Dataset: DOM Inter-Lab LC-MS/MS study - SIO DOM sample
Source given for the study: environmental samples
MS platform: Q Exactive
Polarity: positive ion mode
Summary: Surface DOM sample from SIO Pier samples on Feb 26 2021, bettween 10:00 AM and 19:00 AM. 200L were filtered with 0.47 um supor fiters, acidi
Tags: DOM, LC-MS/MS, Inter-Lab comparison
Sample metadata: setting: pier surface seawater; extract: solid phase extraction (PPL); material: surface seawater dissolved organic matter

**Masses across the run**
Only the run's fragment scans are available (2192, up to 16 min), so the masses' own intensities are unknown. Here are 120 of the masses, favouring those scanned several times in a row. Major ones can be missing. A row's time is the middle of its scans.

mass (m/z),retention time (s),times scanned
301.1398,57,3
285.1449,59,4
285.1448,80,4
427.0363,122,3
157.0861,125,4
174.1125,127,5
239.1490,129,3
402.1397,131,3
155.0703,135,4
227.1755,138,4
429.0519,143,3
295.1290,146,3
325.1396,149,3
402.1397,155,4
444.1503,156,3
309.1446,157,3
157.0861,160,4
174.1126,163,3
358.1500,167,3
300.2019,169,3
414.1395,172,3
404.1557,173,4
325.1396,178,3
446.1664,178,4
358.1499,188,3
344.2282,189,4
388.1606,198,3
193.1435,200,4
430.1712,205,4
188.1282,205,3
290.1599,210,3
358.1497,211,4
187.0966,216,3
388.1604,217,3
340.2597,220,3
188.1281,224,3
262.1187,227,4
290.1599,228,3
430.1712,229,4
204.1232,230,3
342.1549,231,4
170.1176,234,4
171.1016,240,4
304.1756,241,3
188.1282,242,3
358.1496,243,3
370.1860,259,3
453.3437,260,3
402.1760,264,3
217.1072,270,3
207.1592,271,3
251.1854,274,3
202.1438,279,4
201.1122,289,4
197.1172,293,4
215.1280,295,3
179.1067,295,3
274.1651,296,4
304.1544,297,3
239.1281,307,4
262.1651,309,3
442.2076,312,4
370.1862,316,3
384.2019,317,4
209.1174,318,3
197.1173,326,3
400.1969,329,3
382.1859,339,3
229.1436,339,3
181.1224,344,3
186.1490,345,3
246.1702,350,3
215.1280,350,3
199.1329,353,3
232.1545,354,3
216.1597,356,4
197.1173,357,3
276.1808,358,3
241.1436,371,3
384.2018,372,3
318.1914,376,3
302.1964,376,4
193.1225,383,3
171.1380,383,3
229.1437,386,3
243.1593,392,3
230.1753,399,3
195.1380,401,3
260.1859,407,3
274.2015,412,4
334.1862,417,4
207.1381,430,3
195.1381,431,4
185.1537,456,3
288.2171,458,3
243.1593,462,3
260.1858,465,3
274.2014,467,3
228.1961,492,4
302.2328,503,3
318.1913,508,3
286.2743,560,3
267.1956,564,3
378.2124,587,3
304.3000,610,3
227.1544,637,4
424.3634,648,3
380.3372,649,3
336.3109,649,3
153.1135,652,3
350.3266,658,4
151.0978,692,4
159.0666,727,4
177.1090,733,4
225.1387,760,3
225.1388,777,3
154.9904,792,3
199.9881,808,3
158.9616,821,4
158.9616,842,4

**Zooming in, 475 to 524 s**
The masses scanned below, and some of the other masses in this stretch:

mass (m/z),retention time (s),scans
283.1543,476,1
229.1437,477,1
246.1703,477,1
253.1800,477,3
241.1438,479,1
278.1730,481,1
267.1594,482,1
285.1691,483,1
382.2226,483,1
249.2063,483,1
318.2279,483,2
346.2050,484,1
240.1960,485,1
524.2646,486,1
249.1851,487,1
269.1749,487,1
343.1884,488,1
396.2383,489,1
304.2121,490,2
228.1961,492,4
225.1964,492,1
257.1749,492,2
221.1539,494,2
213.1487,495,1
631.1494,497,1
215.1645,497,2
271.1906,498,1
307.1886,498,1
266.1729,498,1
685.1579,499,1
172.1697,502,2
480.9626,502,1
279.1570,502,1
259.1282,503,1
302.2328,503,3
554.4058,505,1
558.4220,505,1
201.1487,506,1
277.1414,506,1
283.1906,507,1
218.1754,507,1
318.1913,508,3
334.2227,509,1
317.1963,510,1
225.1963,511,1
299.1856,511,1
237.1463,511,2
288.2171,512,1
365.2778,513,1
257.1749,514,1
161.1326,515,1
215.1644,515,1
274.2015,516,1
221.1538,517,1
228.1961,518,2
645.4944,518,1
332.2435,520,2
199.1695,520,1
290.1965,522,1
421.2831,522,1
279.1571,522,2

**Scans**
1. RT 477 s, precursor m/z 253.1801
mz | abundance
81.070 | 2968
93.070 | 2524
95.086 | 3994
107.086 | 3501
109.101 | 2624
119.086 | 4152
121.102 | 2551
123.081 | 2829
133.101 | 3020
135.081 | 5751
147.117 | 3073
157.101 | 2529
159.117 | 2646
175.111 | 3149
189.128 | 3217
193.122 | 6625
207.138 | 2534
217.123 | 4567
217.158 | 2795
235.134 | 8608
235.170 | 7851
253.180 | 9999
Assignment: Ion C15H25O3+, likely [M+H]+ of C15H24O3; structure open. Estimated probability 0.84.
Assigned peaks: m/z 253.180 C15H25O3+ precursor; m/z 235.170 C15H23O2+ (loss of H2O); m/z 217.158 C15H21O+ (loss of 2 H2O); m/z 207.138 C13H19O2+ (loss of C2H6O); m/z 193.122 C12H17O2+ (loss of C3H8O); m/z 189.128 C13H17O+; m/z 175.111 C12H15O+; m/z 159.117 C12H15+; m/z 157.101 C12H13+; m/z 147.117 C11H15+; m/z 135.081 C9H11O+; m/z 133.101 C10H13+; m/z 123.081 C8H11O+; m/z 121.102 C9H13+; m/z 119.086 C9H11+; m/z 109.101 C8H13+; m/z 107.086 C8H11+; m/z 95.086 C7H11+; m/z 93.070 C7H9+; m/z 81.070 C6H9+

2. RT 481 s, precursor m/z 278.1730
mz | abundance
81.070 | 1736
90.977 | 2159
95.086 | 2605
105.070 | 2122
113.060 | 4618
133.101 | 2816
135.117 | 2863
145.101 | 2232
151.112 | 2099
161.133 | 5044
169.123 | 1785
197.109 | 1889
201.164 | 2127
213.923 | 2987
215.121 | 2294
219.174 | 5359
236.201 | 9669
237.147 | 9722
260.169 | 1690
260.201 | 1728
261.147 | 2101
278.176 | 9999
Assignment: Neutral losses: NH3 to 261.147. Small ions: 169.123 C10H17O2+, 151.112 C10H15O+, 135.117 C10H15+, 113.060 C6H9O2+, 95.086 C7H11+, 81.070 C6H9+.

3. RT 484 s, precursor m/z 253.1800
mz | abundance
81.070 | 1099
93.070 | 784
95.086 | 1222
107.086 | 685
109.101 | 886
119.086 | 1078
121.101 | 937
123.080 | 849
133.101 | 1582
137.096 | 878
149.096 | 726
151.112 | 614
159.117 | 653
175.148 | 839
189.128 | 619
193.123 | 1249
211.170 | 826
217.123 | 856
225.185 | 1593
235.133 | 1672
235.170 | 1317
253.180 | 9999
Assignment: Composition C15H25O3+; not identified further. Estimated probability 1.00.
Assigned peaks: m/z 253.180 C15H25O3+ precursor; m/z 235.170 C15H23O2+ (loss of H2O); m/z 225.185 C14H25O2+ (loss of CO); m/z 211.170 C13H23O2+ (loss of C2H2O); m/z 193.123 C12H17O2+ (loss of C3H8O); m/z 189.128 C13H17O+; m/z 175.148 C13H19+ (loss of C2H6O3); m/z 159.117 C12H15+; m/z 151.112 C10H15O+; m/z 149.096 C10H13O+; m/z 137.096 C9H13O+; m/z 133.101 C10H13+; m/z 123.080 C8H11O+; m/z 121.101 C9H13+; m/z 119.086 C9H11+; m/z 109.101 C8H13+; m/z 107.086 C8H11+; m/z 95.086 C7H11+; m/z 93.070 C7H9+; m/z 81.070 C6H9+

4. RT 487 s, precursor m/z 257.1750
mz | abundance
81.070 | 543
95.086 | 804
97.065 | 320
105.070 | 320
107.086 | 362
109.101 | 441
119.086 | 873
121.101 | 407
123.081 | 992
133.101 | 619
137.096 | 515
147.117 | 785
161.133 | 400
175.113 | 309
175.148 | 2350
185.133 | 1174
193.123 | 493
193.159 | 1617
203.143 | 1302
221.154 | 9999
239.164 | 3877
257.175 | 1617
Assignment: A weak lead: FA 14:2;O2, C14H24O4, [M+H]+. Estimated probability 0.64.
Assigned peaks: m/z 257.175 C14H25O4+ precursor; m/z 239.164 C14H23O3+ (loss of H2O); m/z 221.154 C14H21O2+ (loss of 2 H2O); m/z 203.143 C14H19O+ (loss of 3 H2O); m/z 193.159 C13H21O+ (loss of CH2O2 + H2O); m/z 193.123 C12H17O2+; m/z 185.133 C14H17+; m/z 175.148 C13H19+; m/z 147.117 C11H15+; m/z 137.096 C9H13O+; m/z 133.101 C10H13+; m/z 123.081 C8H11O+; m/z 121.101 C9H13+; m/z 119.086 C9H11+; m/z 109.101 C8H13+; m/z 95.086 C7H11+; m/z 81.070 C6H9+

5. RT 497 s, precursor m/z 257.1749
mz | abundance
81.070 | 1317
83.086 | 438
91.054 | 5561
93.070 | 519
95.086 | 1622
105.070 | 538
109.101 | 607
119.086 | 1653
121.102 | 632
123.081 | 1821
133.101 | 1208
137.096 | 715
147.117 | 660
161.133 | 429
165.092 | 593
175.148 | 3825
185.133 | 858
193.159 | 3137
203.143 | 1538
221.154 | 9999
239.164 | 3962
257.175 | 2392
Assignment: A weak lead: FA 14:2;O2, C14H24O4, [M+H]+. Estimated probability 0.64.
Assigned peaks: m/z 257.175 C14H25O4+ precursor; m/z 239.164 C14H23O3+ (loss of H2O); m/z 221.154 C14H21O2+ (loss of 2 H2O); m/z 203.143 C14H19O+ (loss of 3 H2O); m/z 193.159 C13H21O+ (loss of CH2O2 + H2O); m/z 185.133 C14H17+; m/z 175.148 C13H19+; m/z 161.133 C12H17+; m/z 147.117 C11H15+; m/z 137.096 C9H13O+; m/z 133.101 C10H13+; m/z 123.081 C8H11O+; m/z 121.102 C9H13+; m/z 119.086 C9H11+; m/z 109.101 C8H13+; m/z 105.070 C8H9+; m/z 95.086 C7H11+; m/z 93.070 C7H9+; m/z 91.054 C7H7+; m/z 83.086 C6H11+; m/z 81.070 C6H9+

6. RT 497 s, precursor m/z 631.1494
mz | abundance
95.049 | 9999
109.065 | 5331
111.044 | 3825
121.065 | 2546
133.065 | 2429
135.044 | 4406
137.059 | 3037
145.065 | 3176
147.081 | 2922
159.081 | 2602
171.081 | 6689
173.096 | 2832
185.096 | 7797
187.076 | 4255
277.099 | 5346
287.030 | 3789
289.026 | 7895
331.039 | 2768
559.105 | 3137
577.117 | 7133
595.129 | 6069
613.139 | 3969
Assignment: Neutral losses: H2O to 613.139, 2 H2O to 595.129. Small ions: 121.065 C8H9O+, 111.044 C6H7O2+, 109.065 C7H9O+, 95.049 C6H7O+. Ranked ion formulas (unconfirmed): C25H28N4NaO14+, score 0.27; C20H32N4O17P+, score 0.25; C31H27N4O9S+, score 0.22.

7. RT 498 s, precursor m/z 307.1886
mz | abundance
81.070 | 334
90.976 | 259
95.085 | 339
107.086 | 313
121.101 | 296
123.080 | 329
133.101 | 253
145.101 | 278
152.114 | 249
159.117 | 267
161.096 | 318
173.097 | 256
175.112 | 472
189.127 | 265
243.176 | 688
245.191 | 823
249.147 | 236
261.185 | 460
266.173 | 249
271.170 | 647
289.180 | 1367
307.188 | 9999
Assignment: Composition C16H28NaO4+; not identified further. This ion alone may not settle the call.

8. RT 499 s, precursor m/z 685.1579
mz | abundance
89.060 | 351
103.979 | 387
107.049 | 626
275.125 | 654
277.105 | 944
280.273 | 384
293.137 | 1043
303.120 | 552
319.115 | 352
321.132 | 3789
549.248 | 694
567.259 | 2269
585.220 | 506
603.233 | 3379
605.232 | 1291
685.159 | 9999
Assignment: Small ions: 107.049 C7H7O+, 89.060 C4H9O2+.

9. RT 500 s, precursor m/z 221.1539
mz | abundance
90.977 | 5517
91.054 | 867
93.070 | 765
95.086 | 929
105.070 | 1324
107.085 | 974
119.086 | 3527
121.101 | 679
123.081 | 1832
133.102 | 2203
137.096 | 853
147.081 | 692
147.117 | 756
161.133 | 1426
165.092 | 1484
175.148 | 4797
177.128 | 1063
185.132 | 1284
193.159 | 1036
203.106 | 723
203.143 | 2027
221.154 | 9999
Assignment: This mass peaks at the same time as that of scan 4, and the two masses fit one molecule, C14H24O4, as [M+H]+ there and [M+H-2H2O]+ here. The ion is then C14H21O2+.
Assigned peaks: m/z 221.154 C14H21O2+ precursor; m/z 203.143 C14H19O+ (loss of H2O); m/z 193.159 C13H21O+ (loss of CO); m/z 185.132 C14H17+ (loss of 2 H2O); m/z 177.128 C12H17O+ (loss of C2H4O); m/z 175.148 C13H19+ (loss of CH2O2); m/z 165.092 C10H13O2+ (loss of C4H8); m/z 161.133 C12H17+ (loss of C2H4O2); m/z 147.117 C11H15+ (loss of C3H6O2); m/z 147.081 C10H11O+ (loss of C4H10O); m/z 137.096 C9H13O+ (loss of C5H8O); m/z 133.102 C10H13+ (loss of C4H8O2); m/z 123.081 C8H11O+ (loss of C6H10O); m/z 121.101 C9H13+; m/z 119.086 C9H11+; m/z 107.085 C8H11+; m/z 105.070 C8H9+; m/z 95.086 C7H11+; m/z 93.070 C7H9+; m/z 91.054 C7H7+

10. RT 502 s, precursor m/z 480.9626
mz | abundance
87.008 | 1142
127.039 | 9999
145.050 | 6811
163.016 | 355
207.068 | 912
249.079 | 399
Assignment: Small ions: 145.050 C6H9O4+, 127.039 C6H7O3+, 87.008 C3H3O3+.

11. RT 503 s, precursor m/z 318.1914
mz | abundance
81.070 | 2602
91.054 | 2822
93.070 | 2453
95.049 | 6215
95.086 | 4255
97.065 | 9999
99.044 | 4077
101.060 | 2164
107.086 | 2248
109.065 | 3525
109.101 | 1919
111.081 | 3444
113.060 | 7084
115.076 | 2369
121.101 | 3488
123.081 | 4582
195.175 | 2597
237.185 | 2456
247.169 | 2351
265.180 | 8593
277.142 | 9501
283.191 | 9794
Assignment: Ion C15H28NO6+, likely [M+NH4]+ of C15H24O6; structure open. A better scan would help confirm this. Estimated probability 0.80.
Assigned peaks: m/z 195.175 C13H23O+; m/z 123.081 C8H11O+; m/z 121.101 C9H13+; m/z 115.076 C6H11O2+; m/z 113.060 C6H9O2+; m/z 111.081 C7H11O+; m/z 109.101 C8H13+; m/z 109.065 C7H9O+; m/z 107.086 C8H11+; m/z 101.060 C5H9O2+; m/z 99.044 C5H7O2+; m/z 97.065 C6H9O+; m/z 95.086 C7H11+; m/z 95.049 C6H7O+; m/z 93.070 C7H9+; m/z 91.054 C7H7+; m/z 81.070 C6H9+

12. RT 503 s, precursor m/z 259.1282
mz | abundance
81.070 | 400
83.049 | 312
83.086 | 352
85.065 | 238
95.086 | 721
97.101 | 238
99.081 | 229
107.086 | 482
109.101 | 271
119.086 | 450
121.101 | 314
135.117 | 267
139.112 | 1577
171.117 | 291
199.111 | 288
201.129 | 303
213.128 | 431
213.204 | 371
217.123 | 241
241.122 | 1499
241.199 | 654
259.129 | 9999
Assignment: Small ions: 121.101 C9H13+, 119.086 C9H11+, 107.086 C8H11+, 97.101 C7H13+, 95.086 C7H11+, 85.065 C5H9O+, 83.086 C6H11+, 83.049 C5H7O+, 81.070 C6H9+.

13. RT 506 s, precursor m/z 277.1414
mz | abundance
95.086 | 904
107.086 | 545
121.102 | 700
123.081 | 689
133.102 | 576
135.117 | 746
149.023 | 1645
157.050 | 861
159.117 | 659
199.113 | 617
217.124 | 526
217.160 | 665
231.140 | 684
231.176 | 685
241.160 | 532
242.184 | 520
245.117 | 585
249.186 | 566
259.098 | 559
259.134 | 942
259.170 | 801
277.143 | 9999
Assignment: Composition C14H22NaO4+; not identified further. This ion alone may not settle the call.

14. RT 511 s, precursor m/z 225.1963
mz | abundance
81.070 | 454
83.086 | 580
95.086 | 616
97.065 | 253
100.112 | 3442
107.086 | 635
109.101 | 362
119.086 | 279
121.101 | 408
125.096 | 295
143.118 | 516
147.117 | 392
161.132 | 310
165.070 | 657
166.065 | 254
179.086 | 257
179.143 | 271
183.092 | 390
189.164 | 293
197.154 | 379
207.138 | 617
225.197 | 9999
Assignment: Tentatively Dicyclohexylurea, O=C(NC1CCCCC1)NC1CCCCC1 or a related isomer (C13H24N2O, [M+H]+). Estimated probability 0.54.
Assigned peaks: m/z 225.197 C13H25N2O+ precursor; m/z 179.143 C12H19O+ (loss of CH6N2); m/z 161.132 C12H17+; m/z 147.117 C11H15+; m/z 143.118 C7H15N2O+ (loss of C6H10); m/z 125.096 C8H13O+; m/z 121.101 C9H13+; m/z 119.086 C9H11+; m/z 109.101 C8H13+; m/z 107.086 C8H11+; m/z 100.112 C6H14N+; m/z 97.065 C6H9O+; m/z 95.086 C7H11+; m/z 83.086 C6H11+; m/z 81.070 C6H9+

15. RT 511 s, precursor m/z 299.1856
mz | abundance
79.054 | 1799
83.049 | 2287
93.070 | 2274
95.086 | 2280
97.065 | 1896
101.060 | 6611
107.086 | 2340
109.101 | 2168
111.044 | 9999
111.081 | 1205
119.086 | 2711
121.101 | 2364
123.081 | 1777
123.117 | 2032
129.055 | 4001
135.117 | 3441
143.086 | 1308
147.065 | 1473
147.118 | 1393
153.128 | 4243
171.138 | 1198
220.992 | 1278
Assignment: Composition C16H27O5+; not identified further. Estimated probability 1.00.
Assigned peaks: m/z 171.138 C10H19O2+; m/z 153.128 C10H17O+; m/z 147.118 C11H15+; m/z 147.065 C6H11O4+; m/z 143.086 C11H11+; m/z 135.117 C10H15+; m/z 129.055 C6H9O3+; m/z 123.117 C9H15+; m/z 123.081 C8H11O+; m/z 121.101 C9H13+; m/z 119.086 C9H11+; m/z 111.081 C7H11O+; m/z 111.044 C6H7O2+; m/z 109.101 C8H13+; m/z 107.086 C8H11+; m/z 101.060 C5H9O2+; m/z 97.065 C6H9O+; m/z 95.086 C7H11+; m/z 93.070 C7H9+; m/z 83.049 C5H7O+; m/z 79.054 C6H7+

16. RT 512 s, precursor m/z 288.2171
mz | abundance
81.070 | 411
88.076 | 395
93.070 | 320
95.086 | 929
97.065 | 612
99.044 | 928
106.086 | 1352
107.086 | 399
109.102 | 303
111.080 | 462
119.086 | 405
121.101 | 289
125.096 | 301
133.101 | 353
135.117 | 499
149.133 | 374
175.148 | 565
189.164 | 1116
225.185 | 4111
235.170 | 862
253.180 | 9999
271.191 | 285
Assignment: Composition C15H30NO4+; not identified further. Estimated probability 1.00.
Assigned peaks: m/z 253.180 C15H25O3+ (loss of H2O + NH3); m/z 235.170 C15H23O2+ (loss of 2 H2O + NH3); m/z 225.185 C14H25O2+ (loss of CH5NO2); m/z 189.164 C14H21+; m/z 175.148 C13H19+; m/z 135.117 C10H15+; m/z 119.086 C9H11+; m/z 111.080 C7H11O+; m/z 99.044 C5H7O2+; m/z 97.065 C6H9O+; m/z 95.086 C7H11+; m/z 81.070 C6H9+

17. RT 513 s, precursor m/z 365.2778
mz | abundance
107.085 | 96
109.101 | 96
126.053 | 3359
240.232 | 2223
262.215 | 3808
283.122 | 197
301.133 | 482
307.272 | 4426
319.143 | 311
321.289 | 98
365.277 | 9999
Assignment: [M+Na]+ of C19H38N2O3: Lauramidopropyl betaine, CCCCCCCCCCCC(=O)NCCC[N+](C)(C)CC(=O)[O-], or an isomer much like it. Estimated probability 0.93. Likely class: Carboxylic acids and derivatives.
Assigned peaks: m/z 365.277 C19H38N2NaO3+ precursor; m/z 307.272 C17H36N2NaO+ (loss of C2H2O2); m/z 262.215 C15H29NNaO+; m/z 240.232 C15H30NO+; m/z 126.053 C4H9NNaO2+

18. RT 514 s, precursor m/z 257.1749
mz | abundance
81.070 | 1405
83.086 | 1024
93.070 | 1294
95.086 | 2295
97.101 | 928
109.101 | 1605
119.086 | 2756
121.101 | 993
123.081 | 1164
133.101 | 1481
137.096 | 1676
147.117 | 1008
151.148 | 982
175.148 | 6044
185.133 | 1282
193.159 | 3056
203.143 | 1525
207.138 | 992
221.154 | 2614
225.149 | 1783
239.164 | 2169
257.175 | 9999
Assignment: Composition C14H25O4+; not identified further. Estimated probability 1.00. Likely class: Fatty Acyls.
Assigned peaks: m/z 257.175 C14H25O4+ precursor; m/z 239.164 C14H23O3+ (loss of H2O); m/z 225.149 C13H21O3+ (loss of CH4O); m/z 221.154 C14H21O2+ (loss of 2 H2O); m/z 207.138 C13H19O2+; m/z 203.143 C14H19O+ (loss of 3 H2O); m/z 193.159 C13H21O+ (loss of CH2O2 + H2O); m/z 185.133 C14H17+; m/z 175.148 C13H19+; m/z 151.148 C11H19+; m/z 147.117 C11H15+; m/z 137.096 C9H13O+; m/z 133.101 C10H13+; m/z 123.081 C8H11O+; m/z 121.101 C9H13+; m/z 119.086 C9H11+; m/z 109.101 C8H13+; m/z 97.101 C7H13+; m/z 95.086 C7H11+; m/z 93.070 C7H9+; m/z 83.086 C6H11+; m/z 81.070 C6H9+

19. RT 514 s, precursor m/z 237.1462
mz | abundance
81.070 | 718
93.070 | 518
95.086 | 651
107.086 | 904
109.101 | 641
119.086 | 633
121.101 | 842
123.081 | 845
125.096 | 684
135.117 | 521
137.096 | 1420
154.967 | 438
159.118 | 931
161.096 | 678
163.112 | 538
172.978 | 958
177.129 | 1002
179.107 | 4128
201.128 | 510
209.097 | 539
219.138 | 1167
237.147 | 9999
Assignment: Ion C12H22NaO3+, likely [M+Na]+ of C12H22O3; structure open. This ion alone may not settle the call. Estimated probability 0.83.
Assigned peaks: m/z 237.147 C12H22NaO3+ precursor; m/z 163.112 C11H15O+; m/z 159.118 C12H15+; m/z 137.096 C9H13O+; m/z 135.117 C10H15+; m/z 125.096 C8H13O+; m/z 123.081 C8H11O+; m/z 121.101 C9H13+; m/z 119.086 C9H11+; m/z 109.101 C8H13+; m/z 107.086 C8H11+; m/z 95.086 C7H11+; m/z 93.070 C7H9+; m/z 81.070 C6H9+

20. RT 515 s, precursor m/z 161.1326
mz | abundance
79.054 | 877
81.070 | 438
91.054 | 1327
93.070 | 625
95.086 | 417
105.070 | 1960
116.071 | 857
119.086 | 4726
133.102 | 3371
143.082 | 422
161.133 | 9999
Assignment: Composition C12H17+; not identified further. Estimated probability 0.99.
Assigned peaks: m/z 161.133 C12H17+ precursor; m/z 133.102 C10H13+ (loss of C2H4); m/z 119.086 C9H11+ (loss of C3H6); m/z 105.070 C8H9+ (loss of C4H8); m/z 95.086 C7H11+ (loss of C5H6); m/z 93.070 C7H9+ (loss of C5H8); m/z 91.054 C7H7+ (loss of C5H10); m/z 81.070 C6H9+ (loss of C6H8); m/z 79.054 C6H7+ (loss of C6H10)

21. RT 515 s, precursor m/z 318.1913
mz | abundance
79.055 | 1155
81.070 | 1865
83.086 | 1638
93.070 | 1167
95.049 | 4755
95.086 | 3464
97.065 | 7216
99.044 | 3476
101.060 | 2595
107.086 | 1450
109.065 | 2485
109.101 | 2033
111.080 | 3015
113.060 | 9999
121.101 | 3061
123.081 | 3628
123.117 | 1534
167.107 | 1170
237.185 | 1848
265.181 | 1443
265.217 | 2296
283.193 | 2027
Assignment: Ion C15H28NO6+, likely [M+NH4]+ of C15H24O6; structure open. Estimated probability 0.81.
Assigned peaks: m/z 167.107 C10H15O2+; m/z 123.117 C9H15+; m/z 123.081 C8H11O+; m/z 121.101 C9H13+; m/z 113.060 C6H9O2+; m/z 111.080 C7H11O+; m/z 109.101 C8H13+; m/z 109.065 C7H9O+; m/z 107.086 C8H11+; m/z 101.060 C5H9O2+; m/z 99.044 C5H7O2+; m/z 97.065 C6H9O+; m/z 95.086 C7H11+; m/z 95.049 C6H7O+; m/z 93.070 C7H9+; m/z 83.086 C6H11+; m/z 81.070 C6H9+; m/z 79.055 C6H7+

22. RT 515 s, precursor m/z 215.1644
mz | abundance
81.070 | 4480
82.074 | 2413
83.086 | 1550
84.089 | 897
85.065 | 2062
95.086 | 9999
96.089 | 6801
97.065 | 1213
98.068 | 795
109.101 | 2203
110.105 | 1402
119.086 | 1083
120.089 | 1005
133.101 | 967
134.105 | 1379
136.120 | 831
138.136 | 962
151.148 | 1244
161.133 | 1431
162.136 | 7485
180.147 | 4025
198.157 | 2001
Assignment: Ion C12H23O3+, likely [M+H]+ of C12H22O3; structure open.

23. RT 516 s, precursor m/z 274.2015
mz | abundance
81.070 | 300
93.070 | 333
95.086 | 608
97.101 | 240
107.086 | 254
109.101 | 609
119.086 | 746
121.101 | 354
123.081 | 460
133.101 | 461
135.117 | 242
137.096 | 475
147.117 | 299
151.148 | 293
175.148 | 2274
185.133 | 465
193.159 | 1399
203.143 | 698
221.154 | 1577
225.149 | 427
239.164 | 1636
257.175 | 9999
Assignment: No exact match. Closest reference: a known compound, NC(CCCCCC(=O)O)CCCCC(=O)O ([M+H]+ 246.1700), shifted by +28.0313 (+C2H4). Likely C14H27NO4, observed as [M+H]+. Treat the relationship as a lead only.
Assigned peaks: m/z 257.175 C14H25O4+ (loss of NH3); m/z 239.164 C14H23O3+ (loss of H2O + NH3); m/z 221.154 C14H21O2+ (loss of 2 H2O + NH3); m/z 203.143 C14H19O+; m/z 193.159 C13H21O+; m/z 185.133 C14H17+; m/z 175.148 C13H19+; m/z 151.148 C11H19+; m/z 147.117 C11H15+; m/z 137.096 C9H13O+; m/z 135.117 C10H15+; m/z 133.101 C10H13+; m/z 123.081 C8H11O+; m/z 121.101 C9H13+; m/z 119.086 C9H11+; m/z 109.101 C8H13+; m/z 107.086 C8H11+; m/z 97.101 C7H13+; m/z 95.086 C7H11+; m/z 93.070 C7H9+; m/z 81.070 C6H9+

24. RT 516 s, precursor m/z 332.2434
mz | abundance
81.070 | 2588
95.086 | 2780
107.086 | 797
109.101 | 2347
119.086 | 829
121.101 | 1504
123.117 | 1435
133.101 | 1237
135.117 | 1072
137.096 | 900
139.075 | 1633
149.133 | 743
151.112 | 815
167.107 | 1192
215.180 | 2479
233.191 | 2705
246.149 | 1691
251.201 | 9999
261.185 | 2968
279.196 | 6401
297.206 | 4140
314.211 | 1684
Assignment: Ion C17H34NO5+, likely [M+NH4]+ of C17H30O5; structure open. Estimated probability 0.98. Likely class: Fatty Acyls.
Assigned peaks: m/z 297.206 C17H29O4+ (loss of H2O + NH3); m/z 279.196 C17H27O3+ (loss of 2 H2O + NH3); m/z 261.185 C17H25O2+; m/z 251.201 C16H27O2+; m/z 233.191 C16H25O+; m/z 215.180 C16H23+; m/z 167.107 C10H15O2+; m/z 151.112 C10H15O+; m/z 149.133 C11H17+; m/z 139.075 C8H11O2+; m/z 137.096 C9H13O+; m/z 135.117 C10H15+; m/z 133.101 C10H13+; m/z 123.117 C9H15+; m/z 121.101 C9H13+; m/z 119.086 C9H11+; m/z 109.101 C8H13+; m/z 107.086 C8H11+; m/z 95.086 C7H11+; m/z 81.070 C6H9+

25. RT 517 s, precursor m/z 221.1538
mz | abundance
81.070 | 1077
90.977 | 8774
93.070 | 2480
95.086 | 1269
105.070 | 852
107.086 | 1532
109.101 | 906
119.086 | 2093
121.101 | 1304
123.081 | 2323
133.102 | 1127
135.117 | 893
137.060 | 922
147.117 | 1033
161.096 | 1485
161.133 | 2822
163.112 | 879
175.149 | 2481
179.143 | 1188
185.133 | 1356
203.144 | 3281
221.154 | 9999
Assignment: Composition C14H21O2+; not identified further. Estimated probability 1.00.
Assigned peaks: m/z 221.154 C14H21O2+ precursor; m/z 203.144 C14H19O+ (loss of H2O); m/z 185.133 C14H17+ (loss of 2 H2O); m/z 179.143 C12H19O+ (loss of C2H2O); m/z 175.149 C13H19+ (loss of CH2O2); m/z 163.112 C11H15O+ (loss of C3H6O); m/z 161.133 C12H17+ (loss of C2H4O2); m/z 161.096 C11H13O+ (loss of C3H8O); m/z 147.117 C11H15+ (loss of C3H6O2); m/z 137.060 C8H9O2+ (loss of C6H12); m/z 135.117 C10H15+ (loss of C4H6O2); m/z 133.102 C10H13+ (loss of C4H8O2); m/z 123.081 C8H11O+ (loss of C6H10O); m/z 121.101 C9H13+; m/z 119.086 C9H11+; m/z 109.101 C8H13+; m/z 107.086 C8H11+; m/z 105.070 C8H9+; m/z 95.086 C7H11+; m/z 93.070 C7H9+; m/z 81.070 C6H9+

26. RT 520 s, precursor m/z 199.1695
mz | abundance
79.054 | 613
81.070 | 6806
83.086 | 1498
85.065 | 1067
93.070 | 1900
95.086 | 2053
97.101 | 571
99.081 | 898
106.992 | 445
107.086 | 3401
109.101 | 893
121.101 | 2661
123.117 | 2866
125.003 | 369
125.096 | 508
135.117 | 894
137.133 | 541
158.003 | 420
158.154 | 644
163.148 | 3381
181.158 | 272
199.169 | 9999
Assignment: Composition C12H23O2+; not identified further. Estimated probability 1.00.
Assigned peaks: m/z 199.169 C12H23O2+ precursor; m/z 163.148 C12H19+ (loss of 2 H2O); m/z 137.133 C10H17+ (loss of C2H6O2); m/z 135.117 C10H15+; m/z 125.096 C8H13O+ (loss of C4H10O); m/z 123.117 C9H15+ (loss of C3H8O2); m/z 121.101 C9H13+; m/z 109.101 C8H13+ (loss of C4H10O2); m/z 107.086 C8H11+; m/z 99.081 C6H11O+; m/z 97.101 C7H13+; m/z 95.086 C7H11+; m/z 93.070 C7H9+; m/z 85.065 C5H9O+; m/z 83.086 C6H11+; m/z 81.070 C6H9+; m/z 79.054 C6H7+

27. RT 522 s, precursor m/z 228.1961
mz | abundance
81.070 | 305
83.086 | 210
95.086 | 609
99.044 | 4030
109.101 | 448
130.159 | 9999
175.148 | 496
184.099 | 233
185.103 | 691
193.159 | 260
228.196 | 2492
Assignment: Ion C13H26NO2+, likely [M+H]+ of C13H25NO2; structure open. Estimated probability 0.89.
Assigned peaks: m/z 228.196 C13H26NO2+ precursor; m/z 175.148 C13H19+ (loss of 2 H2O + NH3); m/z 130.159 C8H20N+ (loss of C5H6O2); m/z 109.101 C8H13+; m/z 99.044 C5H7O2+; m/z 95.086 C7H11+
Candidates for C13H25NO2 [M+H]+, with the chance of each: N-octyl-4-oxopentanamide, CCCCCCCCNC(=O)CCC(C)=O: 0.35; other: 0.65

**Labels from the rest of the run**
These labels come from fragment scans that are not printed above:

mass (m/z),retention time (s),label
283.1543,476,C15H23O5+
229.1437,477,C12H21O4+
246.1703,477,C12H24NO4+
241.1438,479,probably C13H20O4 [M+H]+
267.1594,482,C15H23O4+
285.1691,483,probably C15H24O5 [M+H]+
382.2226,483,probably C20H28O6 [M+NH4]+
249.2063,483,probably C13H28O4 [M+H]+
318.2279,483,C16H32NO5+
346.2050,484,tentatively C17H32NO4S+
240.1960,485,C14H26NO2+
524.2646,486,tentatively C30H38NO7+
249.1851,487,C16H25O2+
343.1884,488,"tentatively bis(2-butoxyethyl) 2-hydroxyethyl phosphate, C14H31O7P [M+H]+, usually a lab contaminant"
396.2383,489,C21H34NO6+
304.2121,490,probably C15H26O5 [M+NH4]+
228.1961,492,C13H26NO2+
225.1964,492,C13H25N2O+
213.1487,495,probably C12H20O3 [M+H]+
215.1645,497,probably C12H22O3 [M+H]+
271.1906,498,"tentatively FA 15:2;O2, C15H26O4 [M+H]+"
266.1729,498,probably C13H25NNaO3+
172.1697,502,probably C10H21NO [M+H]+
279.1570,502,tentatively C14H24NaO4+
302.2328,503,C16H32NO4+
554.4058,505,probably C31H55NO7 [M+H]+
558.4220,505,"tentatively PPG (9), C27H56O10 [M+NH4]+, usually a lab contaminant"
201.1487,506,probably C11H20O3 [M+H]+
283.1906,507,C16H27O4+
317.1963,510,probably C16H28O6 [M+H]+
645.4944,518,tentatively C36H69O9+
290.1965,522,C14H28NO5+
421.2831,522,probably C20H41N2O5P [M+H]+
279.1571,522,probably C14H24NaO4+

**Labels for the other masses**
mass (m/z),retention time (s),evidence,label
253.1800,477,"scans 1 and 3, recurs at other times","probably C15H24O3 [M+H]+ (perhaps background, or a peak's tail)"
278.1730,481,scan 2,unknown
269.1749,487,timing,probably [M+H-H2O]+ of the molecule that gives 304.2121 (C15H26O5)
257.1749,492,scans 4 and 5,"tentatively FA 14:2;O2, C14H24O4 [M+H]+"
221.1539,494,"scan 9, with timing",probably [M+H-2H2O]+ of the molecule that gives 257.1749 (tentatively FA 14:2;O2)
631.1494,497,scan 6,unknown
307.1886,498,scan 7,probably C16H28NaO4+
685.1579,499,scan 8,unknown
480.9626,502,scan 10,unknown
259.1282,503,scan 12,unknown
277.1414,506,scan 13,probably C14H22NaO4+
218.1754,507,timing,probably [M+NH4]+ of the molecule that gives 201.1487 (C11H20O3)
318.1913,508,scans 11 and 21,probably C15H24O6 [M+NH4]+
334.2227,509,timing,probably [M+NH4]+ of the molecule that gives 317.1963 (C16H28O6)
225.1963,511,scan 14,"tentatively Dicyclohexylurea or an isomer, C13H24N2O [M+H]+, usually a lab contaminant"
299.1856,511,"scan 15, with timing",probably [M+H-H2O]+ of the molecule that gives 317.1963 (C16H28O6)
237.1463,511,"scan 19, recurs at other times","probably C12H22O3 [M+Na]+ (perhaps background, or a peak's tail)"
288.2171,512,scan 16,C15H30NO4+
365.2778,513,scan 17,"Lauramidopropyl betaine or an isomer, C19H38N2O3 [M+Na]+, usually a lab contaminant"
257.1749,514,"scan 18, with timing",probably [M+H-NH3]+ of the molecule that gives 274.2015 (C14H27NO4)
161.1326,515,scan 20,C12H17+
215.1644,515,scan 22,probably C12H22O3 [M+H]+
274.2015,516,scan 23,probably C14H27NO4 [M+H]+
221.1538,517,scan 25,C14H21O2+
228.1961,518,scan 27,probably C13H25NO2 [M+H]+
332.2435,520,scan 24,probably C17H30O5 [M+NH4]+
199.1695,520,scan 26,C12H23O2+

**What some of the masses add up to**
- At 490 s, 2 masses probably come from one molecule, C15H26O5: 304.2121 [M+NH4]+ and 269.1749 [M+H-H2O]+.
- At 492 s, 2 masses probably come from one molecule, tentatively FA 14:2;O2 (C14H24O4): 257.1749 [M+H]+ and 221.1539 [M+H-2H2O]+.
- At 506 s, 2 masses probably come from one molecule, C11H20O3: 201.1487 [M+H]+ and 218.1754 [M+NH4]+.
- At 510 s, 3 masses probably come from one molecule, C16H28O6: 317.1963 [M+H]+, 334.2227 [M+NH4]+ and 299.1856 [M+H-H2O]+.
- At 516 s, 2 masses probably come from one molecule, C14H27NO4: 274.2015 [M+H]+ and 257.1749 [M+H-NH3]+.